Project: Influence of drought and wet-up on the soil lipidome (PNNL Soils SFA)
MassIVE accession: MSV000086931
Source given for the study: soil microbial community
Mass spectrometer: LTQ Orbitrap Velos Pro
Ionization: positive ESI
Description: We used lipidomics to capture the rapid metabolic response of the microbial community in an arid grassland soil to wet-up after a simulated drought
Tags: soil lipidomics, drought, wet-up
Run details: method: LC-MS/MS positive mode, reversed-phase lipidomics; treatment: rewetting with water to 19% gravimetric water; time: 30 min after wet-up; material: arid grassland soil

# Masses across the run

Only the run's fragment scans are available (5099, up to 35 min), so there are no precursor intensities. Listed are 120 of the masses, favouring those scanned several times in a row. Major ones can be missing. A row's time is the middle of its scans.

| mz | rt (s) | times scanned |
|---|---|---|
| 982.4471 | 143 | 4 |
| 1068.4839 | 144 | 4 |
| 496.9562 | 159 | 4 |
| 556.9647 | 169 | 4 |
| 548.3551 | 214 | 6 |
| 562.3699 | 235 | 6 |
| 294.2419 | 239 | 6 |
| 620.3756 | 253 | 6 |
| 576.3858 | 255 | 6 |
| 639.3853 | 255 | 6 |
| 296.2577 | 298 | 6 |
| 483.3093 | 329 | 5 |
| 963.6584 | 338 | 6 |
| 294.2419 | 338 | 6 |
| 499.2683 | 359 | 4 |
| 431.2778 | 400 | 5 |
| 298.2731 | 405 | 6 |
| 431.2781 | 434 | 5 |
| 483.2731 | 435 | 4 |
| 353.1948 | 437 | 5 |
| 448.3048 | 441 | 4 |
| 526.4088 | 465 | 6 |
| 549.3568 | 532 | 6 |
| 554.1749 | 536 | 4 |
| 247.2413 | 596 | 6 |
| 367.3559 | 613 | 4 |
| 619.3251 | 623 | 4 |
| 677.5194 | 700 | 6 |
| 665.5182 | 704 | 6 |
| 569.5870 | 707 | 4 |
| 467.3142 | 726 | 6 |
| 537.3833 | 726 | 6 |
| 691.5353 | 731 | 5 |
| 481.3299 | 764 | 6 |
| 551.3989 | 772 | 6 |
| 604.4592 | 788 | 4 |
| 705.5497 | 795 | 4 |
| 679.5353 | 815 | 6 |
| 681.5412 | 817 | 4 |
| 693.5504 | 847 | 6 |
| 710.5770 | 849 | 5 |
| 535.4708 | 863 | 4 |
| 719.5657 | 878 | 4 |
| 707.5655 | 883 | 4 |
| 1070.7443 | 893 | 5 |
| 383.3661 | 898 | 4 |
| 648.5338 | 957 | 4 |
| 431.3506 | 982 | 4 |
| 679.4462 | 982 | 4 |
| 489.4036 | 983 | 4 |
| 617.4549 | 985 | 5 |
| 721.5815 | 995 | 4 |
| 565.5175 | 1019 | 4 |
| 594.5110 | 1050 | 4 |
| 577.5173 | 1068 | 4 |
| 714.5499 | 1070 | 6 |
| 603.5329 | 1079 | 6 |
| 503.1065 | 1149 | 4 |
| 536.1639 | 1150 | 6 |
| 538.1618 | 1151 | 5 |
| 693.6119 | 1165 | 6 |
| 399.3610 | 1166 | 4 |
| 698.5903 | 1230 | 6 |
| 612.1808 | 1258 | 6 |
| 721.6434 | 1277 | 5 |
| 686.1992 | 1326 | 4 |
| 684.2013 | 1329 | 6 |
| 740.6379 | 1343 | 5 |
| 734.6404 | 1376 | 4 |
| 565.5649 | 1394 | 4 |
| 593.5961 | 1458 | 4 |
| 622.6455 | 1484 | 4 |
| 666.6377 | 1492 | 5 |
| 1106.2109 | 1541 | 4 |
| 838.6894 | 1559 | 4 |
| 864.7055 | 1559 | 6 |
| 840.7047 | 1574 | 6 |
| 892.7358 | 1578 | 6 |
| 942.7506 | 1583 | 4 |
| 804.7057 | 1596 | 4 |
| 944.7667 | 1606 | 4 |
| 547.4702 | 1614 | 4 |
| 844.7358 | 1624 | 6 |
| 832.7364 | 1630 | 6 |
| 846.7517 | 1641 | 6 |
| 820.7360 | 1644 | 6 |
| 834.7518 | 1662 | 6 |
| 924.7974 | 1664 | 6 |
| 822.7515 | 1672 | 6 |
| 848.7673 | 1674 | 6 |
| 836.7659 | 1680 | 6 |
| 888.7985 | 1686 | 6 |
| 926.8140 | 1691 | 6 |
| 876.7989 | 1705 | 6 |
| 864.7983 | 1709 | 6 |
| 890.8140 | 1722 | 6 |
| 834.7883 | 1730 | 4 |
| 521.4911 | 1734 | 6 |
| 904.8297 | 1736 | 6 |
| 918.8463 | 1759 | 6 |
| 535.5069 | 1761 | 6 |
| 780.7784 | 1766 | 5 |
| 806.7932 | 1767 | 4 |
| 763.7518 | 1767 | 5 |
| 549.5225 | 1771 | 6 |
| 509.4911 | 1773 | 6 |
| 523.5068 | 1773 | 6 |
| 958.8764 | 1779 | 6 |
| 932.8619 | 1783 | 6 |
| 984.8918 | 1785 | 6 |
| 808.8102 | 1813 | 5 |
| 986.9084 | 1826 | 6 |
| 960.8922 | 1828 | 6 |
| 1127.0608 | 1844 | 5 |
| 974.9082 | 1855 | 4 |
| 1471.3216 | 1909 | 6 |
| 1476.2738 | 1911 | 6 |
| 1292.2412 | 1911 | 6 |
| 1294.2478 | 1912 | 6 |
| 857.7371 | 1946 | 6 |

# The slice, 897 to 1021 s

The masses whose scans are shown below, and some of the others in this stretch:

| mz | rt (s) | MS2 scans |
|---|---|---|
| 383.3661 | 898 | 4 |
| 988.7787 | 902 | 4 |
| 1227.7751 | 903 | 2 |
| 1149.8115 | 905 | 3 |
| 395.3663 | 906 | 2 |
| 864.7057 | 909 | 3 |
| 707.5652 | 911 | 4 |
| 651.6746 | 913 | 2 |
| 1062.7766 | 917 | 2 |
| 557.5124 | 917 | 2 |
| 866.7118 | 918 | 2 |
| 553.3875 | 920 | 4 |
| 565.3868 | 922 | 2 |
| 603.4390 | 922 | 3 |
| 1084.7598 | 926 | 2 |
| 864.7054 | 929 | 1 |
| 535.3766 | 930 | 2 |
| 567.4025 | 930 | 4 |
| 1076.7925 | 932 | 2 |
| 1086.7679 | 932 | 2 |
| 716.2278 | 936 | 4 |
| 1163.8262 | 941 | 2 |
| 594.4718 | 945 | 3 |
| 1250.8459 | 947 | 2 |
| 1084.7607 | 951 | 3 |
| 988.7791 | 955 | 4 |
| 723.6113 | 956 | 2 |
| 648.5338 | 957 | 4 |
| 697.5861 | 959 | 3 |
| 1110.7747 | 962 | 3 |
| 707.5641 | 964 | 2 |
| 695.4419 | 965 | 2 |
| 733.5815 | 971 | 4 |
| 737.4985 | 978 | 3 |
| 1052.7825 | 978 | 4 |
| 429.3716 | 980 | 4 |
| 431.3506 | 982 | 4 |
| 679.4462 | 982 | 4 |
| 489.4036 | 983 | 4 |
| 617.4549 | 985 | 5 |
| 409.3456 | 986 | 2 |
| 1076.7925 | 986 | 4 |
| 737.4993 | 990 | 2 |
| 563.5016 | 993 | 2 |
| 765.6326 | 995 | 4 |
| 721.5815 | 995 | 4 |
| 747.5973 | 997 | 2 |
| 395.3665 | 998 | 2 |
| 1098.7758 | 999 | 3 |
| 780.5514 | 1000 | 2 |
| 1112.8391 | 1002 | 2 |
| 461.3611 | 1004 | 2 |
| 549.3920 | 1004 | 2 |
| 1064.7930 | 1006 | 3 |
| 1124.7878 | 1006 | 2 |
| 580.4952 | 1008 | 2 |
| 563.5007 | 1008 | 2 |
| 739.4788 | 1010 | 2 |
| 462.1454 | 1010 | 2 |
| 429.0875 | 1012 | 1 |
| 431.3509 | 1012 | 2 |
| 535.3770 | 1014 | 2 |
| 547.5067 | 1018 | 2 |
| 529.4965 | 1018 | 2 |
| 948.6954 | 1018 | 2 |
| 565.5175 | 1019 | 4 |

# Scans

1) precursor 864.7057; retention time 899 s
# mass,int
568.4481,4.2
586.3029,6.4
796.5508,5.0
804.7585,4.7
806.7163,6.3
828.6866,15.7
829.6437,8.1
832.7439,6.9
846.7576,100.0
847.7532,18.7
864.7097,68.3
Ion formula probably C55H94NO6+. Some main peaks are unassigned, so the spectrum may be mixed.

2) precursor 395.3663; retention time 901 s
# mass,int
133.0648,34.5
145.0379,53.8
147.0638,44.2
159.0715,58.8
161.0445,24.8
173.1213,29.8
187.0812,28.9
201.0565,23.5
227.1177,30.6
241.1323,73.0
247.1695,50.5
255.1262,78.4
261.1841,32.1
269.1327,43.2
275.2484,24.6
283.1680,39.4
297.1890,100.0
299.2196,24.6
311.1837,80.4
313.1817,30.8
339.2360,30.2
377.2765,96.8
Ion formula probably C29H47+. A better scan would help confirm this. Some main peaks are unassigned, so the spectrum may be mixed.

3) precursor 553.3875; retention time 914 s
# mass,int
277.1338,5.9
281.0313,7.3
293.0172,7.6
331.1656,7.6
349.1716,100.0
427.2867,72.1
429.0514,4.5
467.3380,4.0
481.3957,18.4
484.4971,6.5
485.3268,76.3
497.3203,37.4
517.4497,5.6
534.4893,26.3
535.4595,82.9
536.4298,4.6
Ion formula probably C35H53O5+. A better scan would help confirm this. Some main peaks are unassigned, so the spectrum may be mixed.

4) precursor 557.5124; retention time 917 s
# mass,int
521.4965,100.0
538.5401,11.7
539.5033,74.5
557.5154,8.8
Ion formula probably C34H69O5+.

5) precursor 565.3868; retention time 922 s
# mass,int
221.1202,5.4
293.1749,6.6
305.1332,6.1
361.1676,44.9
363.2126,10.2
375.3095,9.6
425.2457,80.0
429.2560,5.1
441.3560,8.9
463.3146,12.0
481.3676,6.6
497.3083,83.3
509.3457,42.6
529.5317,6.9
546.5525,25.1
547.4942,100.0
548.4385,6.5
Ion formula probably C36H53O5+. A better scan would help confirm this. Some main peaks are unassigned, so the spectrum may be mixed.

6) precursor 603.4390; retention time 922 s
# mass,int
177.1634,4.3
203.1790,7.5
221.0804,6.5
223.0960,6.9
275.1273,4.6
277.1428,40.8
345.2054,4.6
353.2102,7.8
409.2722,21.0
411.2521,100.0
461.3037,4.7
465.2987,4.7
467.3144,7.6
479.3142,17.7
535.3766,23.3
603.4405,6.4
Ion formula probably C40H59O4+. Estimated probability 0.51.
Annotated peaks: 603.4405 C40H59O4+ (precursor); 535.3766 C35H51O4+; 479.3142 C31H43O4+; 467.3144 C30H43O4+; 465.2987 C30H41O4+; 461.3037 C31H41O3+; 411.2521 C26H35O4+; 409.2722 C27H37O3+; 353.2102 C23H29O3+; 345.2054 C21H29O4+; 277.1428 C16H21O4+; 275.1273 C16H19O4+; 223.0960 C12H15O4+; 221.0804 C12H13O4+; 203.1790 C15H23+; 177.1634 C13H21+

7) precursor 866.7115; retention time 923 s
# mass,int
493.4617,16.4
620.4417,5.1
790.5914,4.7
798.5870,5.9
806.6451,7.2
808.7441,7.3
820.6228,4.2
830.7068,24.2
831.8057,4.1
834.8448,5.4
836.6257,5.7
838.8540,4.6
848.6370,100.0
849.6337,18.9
Ion formula probably C55H94NO6+. What was isolated is the M+2 isotope of that ion.

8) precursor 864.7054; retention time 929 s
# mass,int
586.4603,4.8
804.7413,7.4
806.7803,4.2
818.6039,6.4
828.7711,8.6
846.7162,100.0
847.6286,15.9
Ion formula probably C55H94NO6+. Some main peaks are unassigned, so the spectrum may be mixed.

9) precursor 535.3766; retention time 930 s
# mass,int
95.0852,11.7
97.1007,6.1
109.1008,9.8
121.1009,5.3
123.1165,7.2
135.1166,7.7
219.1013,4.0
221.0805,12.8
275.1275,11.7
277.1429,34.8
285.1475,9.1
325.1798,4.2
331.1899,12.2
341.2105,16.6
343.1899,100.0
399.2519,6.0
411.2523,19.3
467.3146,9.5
Ion formula probably C35H51O4+. Estimated probability 0.76.
Annotated peaks: 467.3146 C30H43O4+; 411.2523 C26H35O4+; 399.2519 C25H35O4+; 343.1899 C21H27O4+; 341.2105 C22H29O3+; 331.1899 C20H27O4+; 325.1798 C21H25O3+; 285.1475 C18H21O3+; 277.1429 C16H21O4+; 275.1275 C16H19O4+; 221.0805 C12H13O4+; 219.1013 C13H15O3+; 135.1166 C10H15+; 123.1165 C9H15+; 121.1009 C9H13+; 109.1008 C8H13+; 97.1007 C7H13+; 95.0852 C7H11+

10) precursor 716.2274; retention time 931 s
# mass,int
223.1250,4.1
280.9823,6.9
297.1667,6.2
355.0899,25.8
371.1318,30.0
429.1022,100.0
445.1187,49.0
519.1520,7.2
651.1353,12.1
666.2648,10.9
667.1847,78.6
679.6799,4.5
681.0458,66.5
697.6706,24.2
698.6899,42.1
Likely siloxane background ion. A better scan would help confirm this. Estimated probability 0.93.

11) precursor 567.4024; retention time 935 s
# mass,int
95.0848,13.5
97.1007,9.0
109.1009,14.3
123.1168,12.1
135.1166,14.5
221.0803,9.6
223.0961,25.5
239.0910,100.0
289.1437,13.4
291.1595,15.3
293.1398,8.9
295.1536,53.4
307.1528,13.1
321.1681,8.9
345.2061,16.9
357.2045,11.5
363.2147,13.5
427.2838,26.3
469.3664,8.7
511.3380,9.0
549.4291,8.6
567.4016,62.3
[M+H]+ of C36H54O5; a weak lead is Furoadhyperforin B, CCC(C)C(=O)C12C(=O)C3=C(OC(C(C)(C)O)C3)C(CC=C(C)C)(CC(CC=C(C)C)C1(C)CCC=C(C)C)C2=O or something close to it. Estimated probability 0.51. Likely class: Prenol lipids.
Annotated peaks: 567.4016 C36H55O5+ (precursor); 511.3380 C32H47O5+; 469.3664 C31H49O3+; 427.2838 C27H39O4+; 363.2147 C21H31O5+; 357.2045 C22H29O4+; 345.2061 C21H29O4+; 321.1681 C18H25O5+; 307.1528 C17H23O5+; 295.1536 C16H23O5+; 291.1595 C17H23O4+; 289.1437 C17H21O4+; 239.0910 C12H15O5+; 223.0961 C12H15O4+; 221.0803 C12H13O4+; 135.1166 C10H15+; 123.1168 C9H15+; 109.1009 C8H13+; 97.1007 C7H13+; 95.0848 C7H11+

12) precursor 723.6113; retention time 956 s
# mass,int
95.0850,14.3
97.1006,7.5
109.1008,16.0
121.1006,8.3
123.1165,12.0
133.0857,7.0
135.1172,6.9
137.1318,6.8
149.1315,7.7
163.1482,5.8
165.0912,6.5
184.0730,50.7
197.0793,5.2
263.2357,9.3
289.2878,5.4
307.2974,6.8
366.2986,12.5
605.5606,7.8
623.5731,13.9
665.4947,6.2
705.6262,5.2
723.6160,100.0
Fragments with one fitting formula: 165.0912 C10H13O2+, 163.1482 C12H19+, 149.1315 C11H17+, 137.1318 C10H17+, 135.1172 C10H15+, 133.0857 C6H13O3+, 123.1165 C9H15+, 121.1006 C9H13+, 109.1008 C8H13+, 97.1006 C7H13+, 95.0850 C7H11+.

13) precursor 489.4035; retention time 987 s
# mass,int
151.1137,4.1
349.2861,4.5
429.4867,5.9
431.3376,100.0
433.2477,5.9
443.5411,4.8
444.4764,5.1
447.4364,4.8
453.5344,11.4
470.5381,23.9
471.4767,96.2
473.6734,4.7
Ion formula probably C30H53N2O3+. A better scan would help confirm this.

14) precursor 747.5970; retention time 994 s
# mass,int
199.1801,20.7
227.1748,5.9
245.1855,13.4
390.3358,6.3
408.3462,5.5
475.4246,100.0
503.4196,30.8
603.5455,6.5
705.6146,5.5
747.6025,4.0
Ranked ion formulas (unconfirmed): C41H84N2O7P+, score 0.37; C43H79N4O6+, score 0.10.

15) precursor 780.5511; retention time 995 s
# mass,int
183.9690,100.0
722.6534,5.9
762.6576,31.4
Ion formula probably C44H79NO8P+. Some main peaks are unassigned, so the spectrum may be mixed.

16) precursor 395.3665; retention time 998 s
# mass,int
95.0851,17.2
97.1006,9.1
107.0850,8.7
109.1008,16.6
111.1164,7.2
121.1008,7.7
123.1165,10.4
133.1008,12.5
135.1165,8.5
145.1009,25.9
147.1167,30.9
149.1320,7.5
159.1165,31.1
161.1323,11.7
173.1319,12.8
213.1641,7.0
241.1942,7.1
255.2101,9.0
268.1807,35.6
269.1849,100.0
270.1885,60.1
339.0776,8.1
Ion formula probably C29H47+. A better scan would help confirm this.

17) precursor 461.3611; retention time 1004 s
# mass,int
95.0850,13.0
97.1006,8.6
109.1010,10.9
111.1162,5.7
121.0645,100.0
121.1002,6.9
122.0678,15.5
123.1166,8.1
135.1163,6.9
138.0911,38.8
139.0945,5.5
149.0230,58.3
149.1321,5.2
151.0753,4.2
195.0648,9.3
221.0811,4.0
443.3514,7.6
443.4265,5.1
C29H49O4+; most likely C29H48O4 as [M+H]+. No structure assigned. Estimated probability 0.82.
Annotated peaks: 443.3514 C29H47O3+; 221.0811 C12H13O4+; 195.0648 C10H11O4+; 151.0753 C9H11O2+; 149.1321 C11H17+; 149.0230 C8H5O3+; 135.1163 C10H15+; 123.1166 C9H15+; 121.1002 C9H13+; 121.0645 C8H9O+; 111.1162 C8H15+; 109.1010 C8H13+; 97.1006 C7H13+; 95.0850 C7H11+

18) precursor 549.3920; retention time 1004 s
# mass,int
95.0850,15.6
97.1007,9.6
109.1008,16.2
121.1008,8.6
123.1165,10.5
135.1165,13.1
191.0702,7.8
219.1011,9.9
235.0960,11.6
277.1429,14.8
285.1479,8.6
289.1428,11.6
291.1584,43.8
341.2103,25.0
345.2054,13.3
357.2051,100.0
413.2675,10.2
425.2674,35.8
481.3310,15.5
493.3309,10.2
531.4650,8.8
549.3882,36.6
Ion formula probably C36H53O4+. Estimated probability 0.79.
Annotated peaks: 549.3882 C36H53O4+ (precursor); 493.3309 C32H45O4+; 481.3310 C31H45O4+; 425.2674 C27H37O4+; 413.2675 C26H37O4+; 357.2051 C22H29O4+; 345.2054 C21H29O4+; 341.2103 C22H29O3+; 291.1584 C17H23O4+; 289.1428 C17H21O4+; 285.1479 C18H21O3+; 277.1429 C16H21O4+; 235.0960 C13H15O4+; 219.1011 C13H15O3+; 191.0702 C11H11O3+; 135.1165 C10H15+; 123.1165 C9H15+; 121.1008 C9H13+; 109.1008 C8H13+; 97.1007 C7H13+; 95.0850 C7H11+

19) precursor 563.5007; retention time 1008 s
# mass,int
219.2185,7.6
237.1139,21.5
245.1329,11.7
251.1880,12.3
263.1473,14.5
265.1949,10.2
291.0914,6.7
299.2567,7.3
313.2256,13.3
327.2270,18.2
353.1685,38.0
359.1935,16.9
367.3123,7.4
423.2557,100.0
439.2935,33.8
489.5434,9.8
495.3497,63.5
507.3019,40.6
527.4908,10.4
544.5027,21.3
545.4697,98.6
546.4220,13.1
Ion formula C36H67O4+; adduct and structure open. A better scan would help confirm this. Some main peaks are unassigned, so the spectrum may be mixed.

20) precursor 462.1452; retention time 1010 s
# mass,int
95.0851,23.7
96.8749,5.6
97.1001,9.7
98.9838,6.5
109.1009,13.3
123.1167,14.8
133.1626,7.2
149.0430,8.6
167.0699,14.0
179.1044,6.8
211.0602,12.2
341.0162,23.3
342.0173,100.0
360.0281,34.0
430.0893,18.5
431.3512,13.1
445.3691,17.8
Fragments with one fitting formula: 123.1167 C9H15+, 109.1009 C8H13+, 97.1001 C7H13+, 95.0851 C7H11+.

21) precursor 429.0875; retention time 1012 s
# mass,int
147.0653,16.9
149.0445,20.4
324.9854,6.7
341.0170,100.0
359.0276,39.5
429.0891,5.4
Likely siloxane background ion. Estimated probability 0.95.

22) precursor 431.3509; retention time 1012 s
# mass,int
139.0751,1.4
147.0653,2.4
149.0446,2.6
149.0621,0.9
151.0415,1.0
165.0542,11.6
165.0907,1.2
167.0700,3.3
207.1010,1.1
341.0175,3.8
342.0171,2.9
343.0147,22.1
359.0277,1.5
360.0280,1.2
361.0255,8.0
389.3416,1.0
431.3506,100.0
Ion formula probably C28H47O3+. The call may need more than this one scan.

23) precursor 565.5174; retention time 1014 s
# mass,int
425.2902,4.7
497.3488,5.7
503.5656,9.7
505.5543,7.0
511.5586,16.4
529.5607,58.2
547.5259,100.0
Ion formula probably C36H69O4+. Some main peaks are unassigned, so the spectrum may be mixed.

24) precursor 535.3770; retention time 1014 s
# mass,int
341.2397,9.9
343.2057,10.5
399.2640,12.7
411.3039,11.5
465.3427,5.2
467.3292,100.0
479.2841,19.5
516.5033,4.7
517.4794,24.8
Ion formula probably C35H51O4+. A better scan would help confirm this. Estimated probability 0.75.
Annotated peaks: 467.3292 C34H43O+

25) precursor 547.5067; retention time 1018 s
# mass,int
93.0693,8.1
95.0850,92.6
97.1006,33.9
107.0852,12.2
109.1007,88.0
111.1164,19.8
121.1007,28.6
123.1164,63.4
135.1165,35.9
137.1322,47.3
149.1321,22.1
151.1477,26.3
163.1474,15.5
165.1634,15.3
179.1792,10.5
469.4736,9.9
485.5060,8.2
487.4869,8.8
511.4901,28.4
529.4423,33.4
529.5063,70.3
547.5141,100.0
Fragments with one fitting formula: 165.1634 C12H21+, 163.1474 C12H19+, 151.1477 C11H19+, 149.1321 C11H17+, 137.1322 C10H17+, 135.1165 C10H15+, 123.1164 C9H15+, 121.1007 C9H13+, 111.1164 C8H15+, 109.1007 C8H13+, 107.0852 C8H11+, 97.1006 C7H13+, 95.0850 C7H11+, 93.0693 C7H9+.

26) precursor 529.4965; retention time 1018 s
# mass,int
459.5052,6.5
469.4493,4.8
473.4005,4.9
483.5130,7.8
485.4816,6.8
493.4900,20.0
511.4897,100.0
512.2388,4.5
Ion formula probably C36H65O2+. A better scan would help confirm this.

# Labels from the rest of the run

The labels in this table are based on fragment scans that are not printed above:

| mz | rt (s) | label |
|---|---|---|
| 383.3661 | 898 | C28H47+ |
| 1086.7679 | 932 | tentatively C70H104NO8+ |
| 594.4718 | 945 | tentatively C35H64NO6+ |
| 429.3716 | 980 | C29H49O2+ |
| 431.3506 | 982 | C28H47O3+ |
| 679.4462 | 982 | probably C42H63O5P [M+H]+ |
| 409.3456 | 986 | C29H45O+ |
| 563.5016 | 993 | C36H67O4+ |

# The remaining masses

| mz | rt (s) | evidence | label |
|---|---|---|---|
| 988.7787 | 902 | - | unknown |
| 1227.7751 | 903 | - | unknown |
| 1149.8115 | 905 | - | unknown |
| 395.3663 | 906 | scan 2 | tentatively C29H47+ (the spectrum may be mixed) |
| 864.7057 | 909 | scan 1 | tentatively C55H94NO6+ (the spectrum may be mixed) |
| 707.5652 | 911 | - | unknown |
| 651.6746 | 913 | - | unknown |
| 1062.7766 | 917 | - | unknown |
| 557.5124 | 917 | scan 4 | tentatively C34H69O5+ |
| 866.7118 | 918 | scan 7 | perhaps an isotope peak of C55H94NO6+ |
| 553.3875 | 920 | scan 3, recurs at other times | tentatively C35H53O5+ (the spectrum may be mixed) (perhaps background, or a peak's tail) |
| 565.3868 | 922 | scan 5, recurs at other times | tentatively C36H53O5+ (the spectrum may be mixed) (perhaps background, or a peak's tail) |
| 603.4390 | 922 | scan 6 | tentatively C40H59O4+ |
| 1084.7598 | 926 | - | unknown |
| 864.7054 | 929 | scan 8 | tentatively C55H94NO6+ (the spectrum may be mixed) |
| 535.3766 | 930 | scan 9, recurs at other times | tentatively C35H51O4+ (perhaps background, or a peak's tail) |
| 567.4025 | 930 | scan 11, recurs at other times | tentatively Furoadhyperforin B or an isomer, C36H54O5 [M+H]+ (perhaps background, or a peak's tail) |
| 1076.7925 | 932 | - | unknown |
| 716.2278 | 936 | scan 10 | probably a siloxane background ion |
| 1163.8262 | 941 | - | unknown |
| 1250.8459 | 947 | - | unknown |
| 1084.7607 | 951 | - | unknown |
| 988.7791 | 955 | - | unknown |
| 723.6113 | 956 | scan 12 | unknown |
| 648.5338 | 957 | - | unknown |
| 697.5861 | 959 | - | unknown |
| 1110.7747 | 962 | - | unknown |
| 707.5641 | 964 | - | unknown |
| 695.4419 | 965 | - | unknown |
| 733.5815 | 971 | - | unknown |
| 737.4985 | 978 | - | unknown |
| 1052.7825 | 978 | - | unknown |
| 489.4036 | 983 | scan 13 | tentatively C30H53N2O3+ |
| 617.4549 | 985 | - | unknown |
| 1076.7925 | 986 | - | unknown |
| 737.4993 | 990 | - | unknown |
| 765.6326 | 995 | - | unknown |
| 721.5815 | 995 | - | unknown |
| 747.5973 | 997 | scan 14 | unknown |
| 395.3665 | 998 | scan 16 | tentatively C29H47+ |
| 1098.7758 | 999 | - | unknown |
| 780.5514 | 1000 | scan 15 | tentatively C44H79NO8P+ (the spectrum may be mixed) |
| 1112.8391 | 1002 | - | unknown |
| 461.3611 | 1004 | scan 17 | probably C29H48O4 [M+H]+ |
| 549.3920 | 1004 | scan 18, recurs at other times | tentatively C36H53O4+ (perhaps background, or a peak's tail) |
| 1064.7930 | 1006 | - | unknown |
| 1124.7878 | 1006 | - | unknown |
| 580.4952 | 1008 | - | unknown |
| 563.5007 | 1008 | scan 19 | probably C36H67O4+ (the spectrum may be mixed) |
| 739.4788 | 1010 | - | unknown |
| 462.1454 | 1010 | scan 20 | unknown |
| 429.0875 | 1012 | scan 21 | probably a siloxane background ion |
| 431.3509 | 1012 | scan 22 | tentatively C28H47O3+ |
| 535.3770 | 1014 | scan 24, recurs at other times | tentatively C35H51O4+ (perhaps background, or a peak's tail) |
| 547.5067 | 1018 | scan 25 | unknown |
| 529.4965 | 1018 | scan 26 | tentatively C36H65O2+ |
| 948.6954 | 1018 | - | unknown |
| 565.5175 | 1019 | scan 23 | tentatively C36H69O4+ (the spectrum may be mixed) |